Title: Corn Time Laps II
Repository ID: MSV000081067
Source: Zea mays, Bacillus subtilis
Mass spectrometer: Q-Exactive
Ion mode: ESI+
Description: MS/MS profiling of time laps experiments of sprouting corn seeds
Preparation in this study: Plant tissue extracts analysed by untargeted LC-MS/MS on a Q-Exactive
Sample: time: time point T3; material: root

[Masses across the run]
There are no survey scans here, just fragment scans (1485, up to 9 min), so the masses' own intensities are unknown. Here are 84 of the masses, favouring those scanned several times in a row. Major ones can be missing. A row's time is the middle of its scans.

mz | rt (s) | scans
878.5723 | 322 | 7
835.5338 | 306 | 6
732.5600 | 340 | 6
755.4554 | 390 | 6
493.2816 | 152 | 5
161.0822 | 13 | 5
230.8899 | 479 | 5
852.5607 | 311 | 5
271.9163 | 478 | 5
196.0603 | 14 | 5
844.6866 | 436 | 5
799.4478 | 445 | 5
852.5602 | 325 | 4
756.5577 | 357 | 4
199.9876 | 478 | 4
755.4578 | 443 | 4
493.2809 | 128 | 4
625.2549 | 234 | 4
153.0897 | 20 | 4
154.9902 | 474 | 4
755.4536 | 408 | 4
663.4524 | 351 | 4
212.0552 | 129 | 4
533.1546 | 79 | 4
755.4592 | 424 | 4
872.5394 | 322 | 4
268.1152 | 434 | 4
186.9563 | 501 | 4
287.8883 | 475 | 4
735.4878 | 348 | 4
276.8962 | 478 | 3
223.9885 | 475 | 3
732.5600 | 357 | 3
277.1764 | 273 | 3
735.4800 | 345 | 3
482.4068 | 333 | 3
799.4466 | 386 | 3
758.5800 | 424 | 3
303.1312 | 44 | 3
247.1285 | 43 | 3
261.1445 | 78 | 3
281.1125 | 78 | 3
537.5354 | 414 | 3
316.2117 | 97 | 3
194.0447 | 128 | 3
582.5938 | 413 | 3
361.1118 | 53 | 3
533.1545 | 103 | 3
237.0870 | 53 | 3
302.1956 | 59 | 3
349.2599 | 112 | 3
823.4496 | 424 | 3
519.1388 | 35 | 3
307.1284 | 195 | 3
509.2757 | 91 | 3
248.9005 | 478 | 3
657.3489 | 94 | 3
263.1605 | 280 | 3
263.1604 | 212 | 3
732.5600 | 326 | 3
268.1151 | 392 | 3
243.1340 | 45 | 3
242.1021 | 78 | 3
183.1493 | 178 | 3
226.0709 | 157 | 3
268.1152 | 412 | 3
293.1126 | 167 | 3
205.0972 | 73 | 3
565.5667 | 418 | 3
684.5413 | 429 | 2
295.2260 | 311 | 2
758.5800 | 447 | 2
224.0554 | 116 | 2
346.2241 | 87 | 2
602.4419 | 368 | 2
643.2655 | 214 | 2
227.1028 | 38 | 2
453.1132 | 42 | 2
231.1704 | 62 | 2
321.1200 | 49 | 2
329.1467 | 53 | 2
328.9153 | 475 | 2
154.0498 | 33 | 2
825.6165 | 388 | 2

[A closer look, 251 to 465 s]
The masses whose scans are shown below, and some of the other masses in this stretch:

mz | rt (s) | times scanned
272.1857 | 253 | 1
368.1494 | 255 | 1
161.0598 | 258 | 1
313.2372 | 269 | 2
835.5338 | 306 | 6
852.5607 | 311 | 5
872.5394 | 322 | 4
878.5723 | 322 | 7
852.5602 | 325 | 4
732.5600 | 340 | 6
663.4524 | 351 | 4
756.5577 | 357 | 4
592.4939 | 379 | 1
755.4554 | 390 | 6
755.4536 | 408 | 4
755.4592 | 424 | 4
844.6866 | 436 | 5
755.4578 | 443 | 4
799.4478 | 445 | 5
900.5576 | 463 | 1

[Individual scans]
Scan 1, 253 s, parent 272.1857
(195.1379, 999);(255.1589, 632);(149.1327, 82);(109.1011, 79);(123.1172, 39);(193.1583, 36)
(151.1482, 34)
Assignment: Composition C14H26NO4+; not identified further. (p = 1.00).
Peak formulas, by exact mass: 109.1011 C8H13+; 149.1327 C11H17+; 195.1379 C12H19O2+; 255.1589 C14H23O4+

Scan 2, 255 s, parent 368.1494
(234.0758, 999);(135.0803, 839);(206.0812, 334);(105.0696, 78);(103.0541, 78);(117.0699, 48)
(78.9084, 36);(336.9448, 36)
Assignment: Ion formula probably C21H22NO5+. (p = 0.74).
Peak formulas, by exact mass: 103.0541 C8H7+; 105.0696 C8H9+; 117.0699 C9H9+; 135.0803 C9H11O+; 206.0812 C11H12NO3+; 234.0758 C12H12NO4+
Candidates for C21H21NO5 [M+H]+, with the chance of each: CCOc1ccc2c(C(=O)NC(C)c3ccc(OC)cc3)cc(=O)oc2c1 (0.14); CCOc1ccc2c(C(=O)NC(C)c3cccc(OC)c3)cc(=O)oc2c1 (0.06); COc1ccc(CCNC(=O)COc2ccc3c(C)cc(=O)oc3c2)cc1 (0.04); something else (0.76)

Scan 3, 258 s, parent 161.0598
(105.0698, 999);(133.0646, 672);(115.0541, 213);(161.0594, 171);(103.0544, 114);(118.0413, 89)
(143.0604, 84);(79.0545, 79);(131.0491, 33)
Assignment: Composition C10H9O2+; not identified further. (p = 1.00).
Peak formulas, by exact mass: 79.0545 C6H7+; 103.0544 C8H7+; 105.0698 C8H9+; 115.0541 C9H7+; 133.0646 C9H9O+; 161.0594 C10H9O2+ (precursor)

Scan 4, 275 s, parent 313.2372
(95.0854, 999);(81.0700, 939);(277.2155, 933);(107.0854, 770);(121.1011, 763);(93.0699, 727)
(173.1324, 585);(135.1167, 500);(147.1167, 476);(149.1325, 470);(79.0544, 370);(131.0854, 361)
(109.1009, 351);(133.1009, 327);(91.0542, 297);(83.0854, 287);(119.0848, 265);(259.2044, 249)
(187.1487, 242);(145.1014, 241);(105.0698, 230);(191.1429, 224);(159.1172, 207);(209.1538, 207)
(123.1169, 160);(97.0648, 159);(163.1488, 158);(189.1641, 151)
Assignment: Composition C18H33O4+; not identified further. (p = 1.00).
Peak formulas, by exact mass: 79.0544 C6H7+; 81.0700 C6H9+; 83.0854 C6H11+; 91.0542 C7H7+; 93.0699 C7H9+; 95.0854 C7H11+; 97.0648 C6H9O+; 105.0698 C8H9+; 107.0854 C8H11+; 109.1009 C8H13+; 119.0848 C9H11+; 121.1011 C9H13+; 123.1169 C9H15+; 131.0854 C10H11+; 133.1009 C10H13+; 135.1167 C10H15+; 145.1014 C11H13+; 147.1167 C11H15+; 149.1325 C11H17+; 159.1172 C12H15+; 163.1488 C12H19+; 209.1538 C13H21O2+; 259.2044 C18H27O+; 277.2155 C18H29O2+

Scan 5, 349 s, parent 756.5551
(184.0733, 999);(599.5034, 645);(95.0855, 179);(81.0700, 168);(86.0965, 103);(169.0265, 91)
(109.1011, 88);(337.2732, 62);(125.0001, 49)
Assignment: Level 3: PC 34:3 | C42H78NO8P | [M+H]+. Only the total of carbons and double bonds is known.
Peak formulas, by exact mass: 81.0700 C6H9+; 86.0965 C5H12N+; 95.0855 C7H11+; 109.1011 C8H13+; 125.0001 C2H6O4P+; 169.0265 C4H10O5P+; 184.0733 C5H15NO4P+; 337.2732 C21H37O3+; 599.5034 C39H67O4+

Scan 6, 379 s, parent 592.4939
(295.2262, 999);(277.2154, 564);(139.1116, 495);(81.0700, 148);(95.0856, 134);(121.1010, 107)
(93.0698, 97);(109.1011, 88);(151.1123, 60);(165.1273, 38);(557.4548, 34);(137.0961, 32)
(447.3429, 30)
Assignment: Ion C36H66NO5+, likely [M+NH4]+ of C36H62O5; structure open. (p = 0.83).
Peak formulas, by exact mass: 81.0700 C6H9+; 93.0698 C7H9+; 95.0856 C7H11+; 109.1011 C8H13+; 121.1010 C9H13+; 139.1116 C9H15O+; 151.1123 C10H15O+; 277.2154 C18H29O2+; 295.2262 C18H31O3+

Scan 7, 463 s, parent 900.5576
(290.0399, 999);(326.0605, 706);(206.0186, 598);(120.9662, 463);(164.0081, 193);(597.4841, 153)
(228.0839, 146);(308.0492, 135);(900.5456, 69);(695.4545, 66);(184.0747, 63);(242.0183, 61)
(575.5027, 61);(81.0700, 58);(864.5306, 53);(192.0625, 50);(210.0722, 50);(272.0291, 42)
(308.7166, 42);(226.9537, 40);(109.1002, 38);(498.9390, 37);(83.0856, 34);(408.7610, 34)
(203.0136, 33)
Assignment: Ion C45H84NNaO13P+, likely [M+Na]+ of C45H84NO13P; structure open. (p = 0.93). Class: Glycerophospholipids.
Peak formulas, by exact mass: 81.0700 C6H9+; 164.0081 C2H8NNaO4P+; 184.0747 C12H10NO+; 192.0625 C8H11NNaO3+; 206.0186 C4H10NNaO5P+; 228.0839 C8H15NNaO5+; 242.0183 C7H10NNaO5P+; 272.0291 C8H12NNaO6P+; 290.0399 C8H14NNaO7P+
Candidates for C45H84NO13P [M+Na]+, with the chance of each: CCCCCC=CCC=CCCCCCCCC(=O)OC(COC(=O)CCCCCCCCCCCCCCC)COP(=O)(O)OCCNCC1(O)OCC(O)C(O)C1O (0.38); CCCCCC=CCC=CCCCCCCCC(=O)OC(COC(=O)CCCCCCCCCCCCCCC)COP(=O)(O)OCCNC1OC(CO)C(O)C(O)C1O (0.04); something else (0.58)

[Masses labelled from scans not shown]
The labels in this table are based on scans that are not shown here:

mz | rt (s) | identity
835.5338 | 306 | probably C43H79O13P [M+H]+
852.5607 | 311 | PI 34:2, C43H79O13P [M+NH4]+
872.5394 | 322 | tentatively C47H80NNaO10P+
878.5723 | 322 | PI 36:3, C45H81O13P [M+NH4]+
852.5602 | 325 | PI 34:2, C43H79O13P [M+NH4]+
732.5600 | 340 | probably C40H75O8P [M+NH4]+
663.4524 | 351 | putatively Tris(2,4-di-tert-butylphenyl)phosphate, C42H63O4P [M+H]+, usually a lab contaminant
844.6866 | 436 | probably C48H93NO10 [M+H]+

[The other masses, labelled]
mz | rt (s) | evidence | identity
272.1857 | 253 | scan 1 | C14H26NO4+
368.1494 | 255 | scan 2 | tentatively C21H22NO5+
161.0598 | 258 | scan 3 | C10H9O2+
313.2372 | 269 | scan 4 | C18H33O4+
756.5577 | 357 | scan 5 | PC 34:3, C42H78NO8P [M+H]+
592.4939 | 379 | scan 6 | probably C36H62O5 [M+NH4]+
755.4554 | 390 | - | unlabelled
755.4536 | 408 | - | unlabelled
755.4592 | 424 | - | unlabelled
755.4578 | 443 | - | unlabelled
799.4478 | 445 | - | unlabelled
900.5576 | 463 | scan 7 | probably C45H84NO13P [M+Na]+